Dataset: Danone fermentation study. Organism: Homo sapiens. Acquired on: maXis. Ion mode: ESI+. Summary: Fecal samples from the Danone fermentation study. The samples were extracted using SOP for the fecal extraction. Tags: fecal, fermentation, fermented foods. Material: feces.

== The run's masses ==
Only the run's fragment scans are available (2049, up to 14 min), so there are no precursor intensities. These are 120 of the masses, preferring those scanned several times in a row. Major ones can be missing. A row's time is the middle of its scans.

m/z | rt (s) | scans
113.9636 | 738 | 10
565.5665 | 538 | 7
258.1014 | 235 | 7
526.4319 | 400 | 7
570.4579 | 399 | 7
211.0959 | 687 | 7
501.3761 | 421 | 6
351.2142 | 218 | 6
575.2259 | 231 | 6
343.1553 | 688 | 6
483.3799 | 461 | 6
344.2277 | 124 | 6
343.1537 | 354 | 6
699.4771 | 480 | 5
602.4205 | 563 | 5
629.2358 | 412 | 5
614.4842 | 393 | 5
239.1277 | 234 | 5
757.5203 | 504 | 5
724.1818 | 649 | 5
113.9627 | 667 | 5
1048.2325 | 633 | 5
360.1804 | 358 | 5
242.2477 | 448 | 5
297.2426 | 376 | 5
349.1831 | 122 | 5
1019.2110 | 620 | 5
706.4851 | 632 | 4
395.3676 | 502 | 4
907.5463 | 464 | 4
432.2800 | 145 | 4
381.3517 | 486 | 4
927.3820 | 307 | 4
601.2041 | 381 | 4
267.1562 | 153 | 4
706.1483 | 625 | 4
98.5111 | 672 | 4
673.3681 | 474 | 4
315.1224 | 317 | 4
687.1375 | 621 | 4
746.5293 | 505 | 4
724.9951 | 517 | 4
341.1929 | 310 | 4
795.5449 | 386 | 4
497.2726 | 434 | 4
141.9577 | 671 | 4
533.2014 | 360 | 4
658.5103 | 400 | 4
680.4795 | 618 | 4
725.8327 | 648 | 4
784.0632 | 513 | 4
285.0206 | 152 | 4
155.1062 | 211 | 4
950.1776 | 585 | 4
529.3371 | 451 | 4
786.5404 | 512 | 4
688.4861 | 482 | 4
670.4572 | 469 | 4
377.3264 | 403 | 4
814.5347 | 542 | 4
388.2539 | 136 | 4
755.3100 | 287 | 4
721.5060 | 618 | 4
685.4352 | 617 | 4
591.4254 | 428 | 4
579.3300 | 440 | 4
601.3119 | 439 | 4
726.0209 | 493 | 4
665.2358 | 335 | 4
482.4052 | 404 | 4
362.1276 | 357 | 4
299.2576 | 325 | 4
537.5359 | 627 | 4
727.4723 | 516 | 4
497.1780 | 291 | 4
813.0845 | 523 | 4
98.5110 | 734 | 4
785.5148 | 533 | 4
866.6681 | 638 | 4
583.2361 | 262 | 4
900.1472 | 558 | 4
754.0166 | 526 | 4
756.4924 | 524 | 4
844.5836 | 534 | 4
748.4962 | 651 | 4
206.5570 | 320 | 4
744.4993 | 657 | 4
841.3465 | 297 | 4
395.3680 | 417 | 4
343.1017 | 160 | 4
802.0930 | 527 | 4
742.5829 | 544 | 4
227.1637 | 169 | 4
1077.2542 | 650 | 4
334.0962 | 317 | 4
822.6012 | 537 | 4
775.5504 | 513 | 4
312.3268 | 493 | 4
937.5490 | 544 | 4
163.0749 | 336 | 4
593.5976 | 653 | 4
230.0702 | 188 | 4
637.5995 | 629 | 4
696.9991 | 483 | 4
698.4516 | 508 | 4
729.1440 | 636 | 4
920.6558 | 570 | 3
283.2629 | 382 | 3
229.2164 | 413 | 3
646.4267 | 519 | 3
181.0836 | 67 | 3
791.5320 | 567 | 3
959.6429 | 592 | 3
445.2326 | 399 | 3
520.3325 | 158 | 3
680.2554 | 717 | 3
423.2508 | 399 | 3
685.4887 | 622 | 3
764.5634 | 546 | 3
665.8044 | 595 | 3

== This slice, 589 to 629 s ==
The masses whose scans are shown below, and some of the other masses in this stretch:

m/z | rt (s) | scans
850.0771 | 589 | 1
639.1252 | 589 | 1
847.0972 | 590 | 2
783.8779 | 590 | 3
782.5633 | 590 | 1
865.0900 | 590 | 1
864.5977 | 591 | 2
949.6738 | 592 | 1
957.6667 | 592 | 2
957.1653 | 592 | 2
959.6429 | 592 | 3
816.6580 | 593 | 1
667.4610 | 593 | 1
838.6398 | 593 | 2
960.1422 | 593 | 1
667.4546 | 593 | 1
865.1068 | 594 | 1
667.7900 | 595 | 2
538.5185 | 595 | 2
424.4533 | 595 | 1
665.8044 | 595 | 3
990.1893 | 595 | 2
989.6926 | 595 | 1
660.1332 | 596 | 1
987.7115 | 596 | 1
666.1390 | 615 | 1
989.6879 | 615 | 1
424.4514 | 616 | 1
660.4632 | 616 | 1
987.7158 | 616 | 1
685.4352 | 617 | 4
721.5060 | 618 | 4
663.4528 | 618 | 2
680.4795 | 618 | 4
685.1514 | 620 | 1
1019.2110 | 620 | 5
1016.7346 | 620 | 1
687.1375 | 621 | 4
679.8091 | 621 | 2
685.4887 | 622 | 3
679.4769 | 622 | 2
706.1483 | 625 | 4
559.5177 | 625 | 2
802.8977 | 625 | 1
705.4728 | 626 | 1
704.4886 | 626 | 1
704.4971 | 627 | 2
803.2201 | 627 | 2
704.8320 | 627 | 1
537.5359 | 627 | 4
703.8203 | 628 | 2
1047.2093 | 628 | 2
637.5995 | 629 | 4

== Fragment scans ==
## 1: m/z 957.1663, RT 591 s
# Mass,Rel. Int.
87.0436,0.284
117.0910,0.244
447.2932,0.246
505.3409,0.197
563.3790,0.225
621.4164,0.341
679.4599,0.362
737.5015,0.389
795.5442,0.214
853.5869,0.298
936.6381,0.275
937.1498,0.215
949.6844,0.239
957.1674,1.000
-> Fragments with one fitting formula: 117.0910 C6H13O2+, 87.0436 C4H7O2+.

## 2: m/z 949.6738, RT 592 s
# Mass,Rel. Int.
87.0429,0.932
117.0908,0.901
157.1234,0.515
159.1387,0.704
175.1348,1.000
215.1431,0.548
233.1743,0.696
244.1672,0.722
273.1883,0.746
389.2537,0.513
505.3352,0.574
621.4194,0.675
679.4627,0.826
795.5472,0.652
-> No confident match or formula.

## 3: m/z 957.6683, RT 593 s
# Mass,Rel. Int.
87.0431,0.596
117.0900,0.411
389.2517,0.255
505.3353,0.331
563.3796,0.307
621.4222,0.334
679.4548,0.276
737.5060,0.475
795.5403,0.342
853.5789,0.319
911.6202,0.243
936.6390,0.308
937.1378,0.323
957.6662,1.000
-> Fragments with one fitting formula: 87.0431 C4H7O2+.

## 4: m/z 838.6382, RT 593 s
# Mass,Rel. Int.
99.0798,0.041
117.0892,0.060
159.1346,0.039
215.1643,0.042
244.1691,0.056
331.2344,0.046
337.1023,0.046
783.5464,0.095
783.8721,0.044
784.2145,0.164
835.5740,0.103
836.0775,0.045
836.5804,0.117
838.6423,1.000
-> Ion formula probably C46H89NNaO10+. This ion alone may not settle the call.

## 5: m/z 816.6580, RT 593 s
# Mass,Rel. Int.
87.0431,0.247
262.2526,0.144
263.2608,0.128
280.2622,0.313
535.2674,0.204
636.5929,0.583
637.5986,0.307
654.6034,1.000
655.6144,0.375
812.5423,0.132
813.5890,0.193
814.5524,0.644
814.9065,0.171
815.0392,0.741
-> A weak lead: HexCer 40:1;O4, C46H89NO10, [M+H]+.

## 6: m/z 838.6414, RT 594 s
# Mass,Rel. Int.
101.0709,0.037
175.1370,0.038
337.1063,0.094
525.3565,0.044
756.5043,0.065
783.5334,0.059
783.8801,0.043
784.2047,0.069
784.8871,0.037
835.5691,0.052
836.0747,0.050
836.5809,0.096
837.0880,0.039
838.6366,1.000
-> Comes out with scan 5, and together they fit one molecule, C46H89NO10, as [M+H]+ there and [M+Na]+ here. That would make the ion C46H89NNaO10+.

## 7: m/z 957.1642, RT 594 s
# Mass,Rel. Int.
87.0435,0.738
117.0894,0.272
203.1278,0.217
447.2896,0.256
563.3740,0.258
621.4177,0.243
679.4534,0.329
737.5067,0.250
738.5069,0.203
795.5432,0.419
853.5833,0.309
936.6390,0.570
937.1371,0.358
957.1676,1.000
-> Fragments with one fitting formula: 87.0435 C4H7O2+.

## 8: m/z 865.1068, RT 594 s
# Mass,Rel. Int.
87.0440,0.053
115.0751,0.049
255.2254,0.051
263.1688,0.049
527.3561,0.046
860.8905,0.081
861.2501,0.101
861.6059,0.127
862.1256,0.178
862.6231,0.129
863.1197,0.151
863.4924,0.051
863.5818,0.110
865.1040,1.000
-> Fragments with one fitting formula: 87.0440 C4H7O2+.

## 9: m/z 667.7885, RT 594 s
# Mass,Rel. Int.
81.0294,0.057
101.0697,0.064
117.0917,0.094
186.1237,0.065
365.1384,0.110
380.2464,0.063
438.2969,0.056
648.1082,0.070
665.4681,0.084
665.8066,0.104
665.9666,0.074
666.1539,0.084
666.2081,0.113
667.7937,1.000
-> Reads as inorganic or metal-containing ion. A better scan would help confirm this. Estimated probability 0.70.

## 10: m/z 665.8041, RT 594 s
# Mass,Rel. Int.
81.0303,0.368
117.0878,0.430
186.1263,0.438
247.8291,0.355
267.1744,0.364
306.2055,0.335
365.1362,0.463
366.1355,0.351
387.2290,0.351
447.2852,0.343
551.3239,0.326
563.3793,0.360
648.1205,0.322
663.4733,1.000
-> Reads as inorganic or metal-containing ion. A better scan would help confirm this. Estimated probability 0.76.

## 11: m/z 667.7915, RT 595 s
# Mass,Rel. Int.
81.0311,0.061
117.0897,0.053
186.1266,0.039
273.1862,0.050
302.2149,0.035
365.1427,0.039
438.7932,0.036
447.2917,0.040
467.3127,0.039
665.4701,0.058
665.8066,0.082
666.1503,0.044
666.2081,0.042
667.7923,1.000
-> Reads as inorganic or metal-containing ion. A better scan would help confirm this. Estimated probability 0.78.

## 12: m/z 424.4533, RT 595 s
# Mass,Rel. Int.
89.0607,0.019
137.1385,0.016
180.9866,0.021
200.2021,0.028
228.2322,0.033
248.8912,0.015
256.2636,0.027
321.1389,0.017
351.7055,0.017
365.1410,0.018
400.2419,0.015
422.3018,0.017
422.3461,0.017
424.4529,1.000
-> Ion formula probably C28H58NO+. A better scan would help confirm this.

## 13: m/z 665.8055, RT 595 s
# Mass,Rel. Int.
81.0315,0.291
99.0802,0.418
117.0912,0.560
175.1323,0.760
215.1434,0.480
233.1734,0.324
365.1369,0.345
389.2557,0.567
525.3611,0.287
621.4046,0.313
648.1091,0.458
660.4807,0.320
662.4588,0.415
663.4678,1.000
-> Reads as inorganic or metal-containing ion. A better scan would help confirm this. Estimated probability 0.74.

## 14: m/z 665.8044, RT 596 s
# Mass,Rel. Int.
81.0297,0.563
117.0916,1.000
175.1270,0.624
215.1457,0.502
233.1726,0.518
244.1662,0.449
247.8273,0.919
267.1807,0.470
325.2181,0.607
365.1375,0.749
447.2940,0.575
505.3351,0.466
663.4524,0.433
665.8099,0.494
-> Reads as inorganic or metal-containing ion. A better scan would help confirm this. Estimated probability 0.78.

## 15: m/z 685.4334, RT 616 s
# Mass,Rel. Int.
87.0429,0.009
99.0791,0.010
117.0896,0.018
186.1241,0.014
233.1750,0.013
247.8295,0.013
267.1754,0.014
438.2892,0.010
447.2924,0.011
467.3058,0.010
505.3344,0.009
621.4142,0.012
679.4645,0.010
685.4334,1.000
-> Ion formula probably C42H63NaO4P+. This ion alone may not settle the call.

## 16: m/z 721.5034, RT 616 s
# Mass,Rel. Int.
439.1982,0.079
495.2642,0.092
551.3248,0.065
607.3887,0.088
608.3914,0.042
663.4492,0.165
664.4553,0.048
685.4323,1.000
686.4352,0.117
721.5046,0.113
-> Ion formula probably C44H70N2O4P+. This ion alone may not settle the call. Much of the strong signal is not assigned to this ion.

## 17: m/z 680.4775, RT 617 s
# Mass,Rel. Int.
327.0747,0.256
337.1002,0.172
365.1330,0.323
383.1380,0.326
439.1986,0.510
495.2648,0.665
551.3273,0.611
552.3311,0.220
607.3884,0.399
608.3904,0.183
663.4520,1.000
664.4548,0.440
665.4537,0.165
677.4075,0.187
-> Likely Tris(2,4-di-tert-butylphenyl)phosphate, CC(C)(C)c1ccc(OP(=O)(Oc2ccc(C(C)(C)C)cc2C(C)(C)C)Oc2ccc(C(C)(C)C)cc2C(C)(C)C)c(C(C)(C)C)c1 (C42H63O4P, [M+NH4]+).

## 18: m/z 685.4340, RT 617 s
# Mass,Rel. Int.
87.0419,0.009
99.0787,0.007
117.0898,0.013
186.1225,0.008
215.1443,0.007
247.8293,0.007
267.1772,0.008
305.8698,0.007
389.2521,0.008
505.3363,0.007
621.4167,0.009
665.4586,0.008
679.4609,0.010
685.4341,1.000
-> Elutes with scan 17, and the two masses fit one molecule, C42H63O4P, as [M+NH4]+ there and [M+Na]+ here. The ion is then C42H63NaO4P+.

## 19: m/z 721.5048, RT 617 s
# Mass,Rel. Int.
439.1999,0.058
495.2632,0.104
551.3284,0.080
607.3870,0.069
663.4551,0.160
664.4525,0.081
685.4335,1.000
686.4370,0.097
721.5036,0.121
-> Ion formula probably C44H70N2O4P+. This ion alone may not settle the call. Much of the strong signal is not assigned to this ion.

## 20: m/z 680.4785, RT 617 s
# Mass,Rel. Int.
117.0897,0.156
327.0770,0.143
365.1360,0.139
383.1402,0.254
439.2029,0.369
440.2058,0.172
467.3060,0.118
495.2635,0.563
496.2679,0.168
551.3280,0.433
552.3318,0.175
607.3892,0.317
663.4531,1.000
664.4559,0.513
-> Likely Tris(2,4-di-tert-butylphenyl)phosphate, CC(C)(C)c1ccc(OP(=O)(Oc2ccc(C(C)(C)C)cc2C(C)(C)C)Oc2ccc(C(C)(C)C)cc2C(C)(C)C)c(C(C)(C)C)c1 (C42H63O4P, [M+NH4]+). Estimated probability 0.76.
Candidates for C42H63O4P [M+NH4]+, with the chance of each: 0.76 Tris(2,4-di-tert-butylphenyl)phosphate, CC(C)(C)c1ccc(OP(=O)(Oc2ccc(C(C)(C)C)cc2C(C)(C)C)Oc2ccc(C(C)(C)C)cc2C(C)(C)C)c(C(C)(C)C)c1; 0.24 not listed
Peak assignments: m/z 663.4531 C42H64O4P+ loss of NH3; m/z 607.3892 C38H56O4P+ loss of C4H11N; m/z 551.3280 C34H48O4P+; m/z 495.2635 C30H40O4P+; m/z 439.2029 C26H32O4P+; m/z 383.1402 C22H24O4P+; m/z 327.0770 C18H16O4P+

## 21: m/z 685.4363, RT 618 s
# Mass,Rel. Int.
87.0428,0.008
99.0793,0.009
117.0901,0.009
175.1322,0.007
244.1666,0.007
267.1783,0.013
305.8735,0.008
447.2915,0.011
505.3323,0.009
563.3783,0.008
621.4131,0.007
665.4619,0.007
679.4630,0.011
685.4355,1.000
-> Comes out with scan 17, and together they fit one molecule, C42H63O4P, as [M+NH4]+ there and [M+Na]+ here. The ion is then C42H63NaO4P+.

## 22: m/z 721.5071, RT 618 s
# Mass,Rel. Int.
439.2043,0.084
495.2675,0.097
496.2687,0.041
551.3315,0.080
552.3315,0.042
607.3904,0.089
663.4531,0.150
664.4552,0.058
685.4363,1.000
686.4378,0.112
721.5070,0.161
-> Ion formula probably C44H70N2O4P+. This ion alone may not settle the call. Much of the strong signal is not assigned to this ion.

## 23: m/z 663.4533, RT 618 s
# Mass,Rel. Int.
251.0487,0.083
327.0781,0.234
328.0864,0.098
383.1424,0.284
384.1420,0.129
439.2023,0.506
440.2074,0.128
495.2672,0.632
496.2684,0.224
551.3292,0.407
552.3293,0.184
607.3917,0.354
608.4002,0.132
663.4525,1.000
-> Appears at about the same time as scan 17, and together they fit one molecule, C42H63O4P, as [M+NH4]+ there and [M+H]+ here. [M+H]+, C42H63O4P, CC(C)(C)c1ccc(OP(=O)(Oc2ccc(C(C)(C)C)cc2C(C)(C)C)Oc2ccc(C(C)(C)C)cc2C(C)(C)C)c(C(C)(C)C)c1, Tris(2,4-di-tert-butylphenyl)phosphate [level 2].
Peak assignments: m/z 663.4525 C42H64O4P+ (precursor); m/z 608.4002 C38H57O4P+•; m/z 607.3917 C38H56O4P+ loss of C4H8; m/z 551.3292 C34H48O4P+; m/z 495.2672 C30H40O4P+; m/z 439.2023 C26H32O4P+; m/z 383.1424 C22H24O4P+

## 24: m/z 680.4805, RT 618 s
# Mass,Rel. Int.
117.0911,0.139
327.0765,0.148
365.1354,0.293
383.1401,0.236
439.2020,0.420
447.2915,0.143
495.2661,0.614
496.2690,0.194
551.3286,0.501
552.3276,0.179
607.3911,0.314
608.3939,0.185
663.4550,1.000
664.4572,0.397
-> Likely Tris(2,4-di-tert-butylphenyl)phosphate, CC(C)(C)c1ccc(OP(=O)(Oc2ccc(C(C)(C)C)cc2C(C)(C)C)Oc2ccc(C(C)(C)C)cc2C(C)(C)C)c(C(C)(C)C)c1 (C42H63O4P, [M+NH4]+). Estimated probability 0.77. Likely class: Organic phosphoric acids and derivatives.
Candidates for C42H63O4P [M+NH4]+, with the chance of each: 0.77 Tris(2,4-di-tert-butylphenyl)phosphate, CC(C)(C)c1ccc(OP(=O)(Oc2ccc(C(C)(C)C)cc2C(C)(C)C)Oc2ccc(C(C)(C)C)cc2C(C)(C)C)c(C(C)(C)C)c1; 0.23 not listed
Peak assignments: m/z 663.4550 C42H64O4P+ loss of NH3; m/z 607.3911 C38H56O4P+ loss of C4H11N; m/z 551.3286 C34H48O4P+; m/z 495.2661 C30H40O4P+; m/z 447.2915 C26H42NO3P+•; m/z 439.2020 C26H32O4P+; m/z 383.1401 C22H24O4P+; m/z 327.0765 C18H16O4P+

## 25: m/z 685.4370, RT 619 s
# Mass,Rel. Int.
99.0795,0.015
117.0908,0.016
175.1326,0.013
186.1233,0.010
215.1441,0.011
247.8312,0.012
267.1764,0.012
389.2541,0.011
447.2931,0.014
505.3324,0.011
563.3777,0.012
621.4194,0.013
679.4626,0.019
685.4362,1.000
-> Appears at about the same time as scan 17, and the two masses fit one molecule, C42H63O4P, as [M+NH4]+ there and [M+Na]+ here. That would make the ion C42H63NaO4P+.

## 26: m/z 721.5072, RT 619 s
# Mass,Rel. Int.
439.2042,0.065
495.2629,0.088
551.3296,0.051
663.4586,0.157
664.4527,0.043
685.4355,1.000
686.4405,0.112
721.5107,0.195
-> Ion formula probably C44H70N2O4P+. This ion alone may not settle the call. Much of the strong signal is not assigned to this ion.

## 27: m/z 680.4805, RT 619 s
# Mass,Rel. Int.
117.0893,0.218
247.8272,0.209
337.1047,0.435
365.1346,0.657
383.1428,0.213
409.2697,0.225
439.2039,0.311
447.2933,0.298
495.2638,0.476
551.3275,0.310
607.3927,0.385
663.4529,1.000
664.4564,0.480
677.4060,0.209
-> Ion formula probably C42H67NO4P+. A better scan would help confirm this.

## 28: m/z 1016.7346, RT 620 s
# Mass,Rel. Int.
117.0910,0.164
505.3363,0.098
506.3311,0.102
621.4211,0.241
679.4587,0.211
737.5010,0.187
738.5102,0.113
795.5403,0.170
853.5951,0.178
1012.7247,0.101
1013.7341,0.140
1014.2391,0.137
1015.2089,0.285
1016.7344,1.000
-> Fragments with one fitting formula: 117.0910 C6H13O2+.

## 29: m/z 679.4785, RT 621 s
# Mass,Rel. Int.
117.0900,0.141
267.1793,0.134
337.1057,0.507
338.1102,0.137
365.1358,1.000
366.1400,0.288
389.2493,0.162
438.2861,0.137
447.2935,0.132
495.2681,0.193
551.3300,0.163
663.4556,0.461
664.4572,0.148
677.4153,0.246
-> No confident match or formula.

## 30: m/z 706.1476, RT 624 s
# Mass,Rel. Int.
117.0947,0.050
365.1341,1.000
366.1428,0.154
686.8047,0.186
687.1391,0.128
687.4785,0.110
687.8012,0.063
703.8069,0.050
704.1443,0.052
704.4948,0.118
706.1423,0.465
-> No annotation.

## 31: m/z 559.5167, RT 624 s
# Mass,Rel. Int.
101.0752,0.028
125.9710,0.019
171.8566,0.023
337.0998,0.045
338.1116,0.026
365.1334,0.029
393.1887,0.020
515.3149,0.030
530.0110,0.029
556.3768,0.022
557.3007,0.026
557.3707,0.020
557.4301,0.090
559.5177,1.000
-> Ion formula C34H68N2NaO2+; adduct and structure open. This ion alone may not settle the call.

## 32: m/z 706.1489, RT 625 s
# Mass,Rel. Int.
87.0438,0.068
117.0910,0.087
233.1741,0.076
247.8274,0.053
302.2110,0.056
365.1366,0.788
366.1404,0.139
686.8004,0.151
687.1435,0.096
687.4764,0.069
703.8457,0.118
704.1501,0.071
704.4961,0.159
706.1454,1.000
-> Fragments with one fitting formula: 117.0910 C6H13O2+, 87.0438 C4H7O2+.

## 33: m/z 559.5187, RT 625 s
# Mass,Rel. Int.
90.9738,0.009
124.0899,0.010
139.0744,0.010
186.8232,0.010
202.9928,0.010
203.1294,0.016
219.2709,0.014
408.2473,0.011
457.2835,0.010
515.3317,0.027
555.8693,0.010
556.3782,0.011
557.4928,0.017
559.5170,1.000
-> Ion formula C34H68N2NaO2+; adduct and structure open. This ion alone may not settle the call.

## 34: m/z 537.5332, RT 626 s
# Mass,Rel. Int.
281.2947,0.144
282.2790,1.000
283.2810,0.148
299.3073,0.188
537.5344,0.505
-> Tentatively N-[2-(hexadecanoylamino)ethyl]hexadecanamide, CCCCCCCCCCCCCCCC(=O)NCCNC(=O)CCCCCCCCCCCCCCC or a related isomer (C34H68N2O2, [M+H]+). A better scan would help confirm this. Estimated probability 0.70.
Peak assignments: m/z 537.5344 C34H69N2O2+ (precursor); m/z 282.2790 C18H36NO+; m/z 281.2947 C18H37N2+

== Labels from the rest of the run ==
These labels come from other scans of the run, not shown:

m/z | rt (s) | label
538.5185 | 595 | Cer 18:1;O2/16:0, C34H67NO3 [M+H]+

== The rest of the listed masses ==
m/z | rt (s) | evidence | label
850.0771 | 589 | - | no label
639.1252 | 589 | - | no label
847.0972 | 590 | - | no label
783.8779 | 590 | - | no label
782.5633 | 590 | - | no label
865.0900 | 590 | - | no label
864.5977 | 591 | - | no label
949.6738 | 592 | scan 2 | no label
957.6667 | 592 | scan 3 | no label
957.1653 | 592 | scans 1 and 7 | no label
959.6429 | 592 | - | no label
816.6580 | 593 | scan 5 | tentatively HexCer 40:1;O4, C46H89NO10 [M+H]+
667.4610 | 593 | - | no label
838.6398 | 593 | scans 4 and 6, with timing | probably [M+Na]+ of the molecule that gives 816.6580 (tentatively HexCer 40:1;O4)
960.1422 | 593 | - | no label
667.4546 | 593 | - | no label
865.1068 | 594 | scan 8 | no label
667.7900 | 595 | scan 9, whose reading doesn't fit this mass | no label
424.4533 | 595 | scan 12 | tentatively C28H58NO+
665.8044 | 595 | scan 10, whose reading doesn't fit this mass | no label
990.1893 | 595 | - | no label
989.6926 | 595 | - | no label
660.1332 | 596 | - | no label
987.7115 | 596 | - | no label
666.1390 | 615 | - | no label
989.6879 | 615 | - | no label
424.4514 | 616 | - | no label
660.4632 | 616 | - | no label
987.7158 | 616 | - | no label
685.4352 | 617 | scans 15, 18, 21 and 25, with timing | probably [M+Na]+ of the molecule that gives 663.4528 (putatively Tris(2,4-di-tert-butylphenyl)phosphate), usually a lab contaminant
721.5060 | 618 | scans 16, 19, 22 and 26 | tentatively C44H70N2O4P+ (the spectrum may be mixed)
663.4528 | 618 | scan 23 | putatively Tris(2,4-di-tert-butylphenyl)phosphate, C42H63O4P [M+H]+, usually a lab contaminant
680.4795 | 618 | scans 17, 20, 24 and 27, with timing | probably [M+NH4]+ of the molecule that gives 663.4528 (putatively Tris(2,4-di-tert-butylphenyl)phosphate), usually a lab contaminant
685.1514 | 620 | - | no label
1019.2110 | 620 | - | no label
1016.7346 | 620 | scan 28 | no label
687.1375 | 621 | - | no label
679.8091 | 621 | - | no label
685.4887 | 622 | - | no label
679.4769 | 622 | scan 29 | no label
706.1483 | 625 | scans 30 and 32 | no label
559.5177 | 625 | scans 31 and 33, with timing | probably [M+Na]+ of the molecule that gives 537.5359 (tentatively N-[2-(hexadecanoylamino)ethyl]hexadecanamide or an isomer), usually a lab contaminant
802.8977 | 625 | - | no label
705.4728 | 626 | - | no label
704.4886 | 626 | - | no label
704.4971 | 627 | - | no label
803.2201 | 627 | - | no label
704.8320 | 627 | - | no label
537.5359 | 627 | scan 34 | tentatively N-[2-(hexadecanoylamino)ethyl]hexadecanamide or an isomer, C34H68N2O2 [M+H]+, usually a lab contaminant
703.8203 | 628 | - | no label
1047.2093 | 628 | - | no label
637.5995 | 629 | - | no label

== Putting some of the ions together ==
- At 593 s, 2 masses probably come from one molecule, tentatively HexCer 40:1;O4 (C46H89NO10): 816.6580 [M+H]+ and 838.6398 [M+Na]+.
- At 618 s, 3 masses probably come from one molecule, putatively Tris(2,4-di-tert-butylphenyl)phosphate (C42H63O4P), usually a lab contaminant: 663.4528 [M+H]+, 685.4352 [M+Na]+ and 680.4795 [M+NH4]+.
- At 627 s, 2 masses probably come from one molecule, tentatively N-[2-(hexadecanoylamino)ethyl]hexadecanamide or an isomer (C34H68N2O2), usually a lab contaminant: 537.5359 [M+H]+ and 559.5177 [M+Na]+.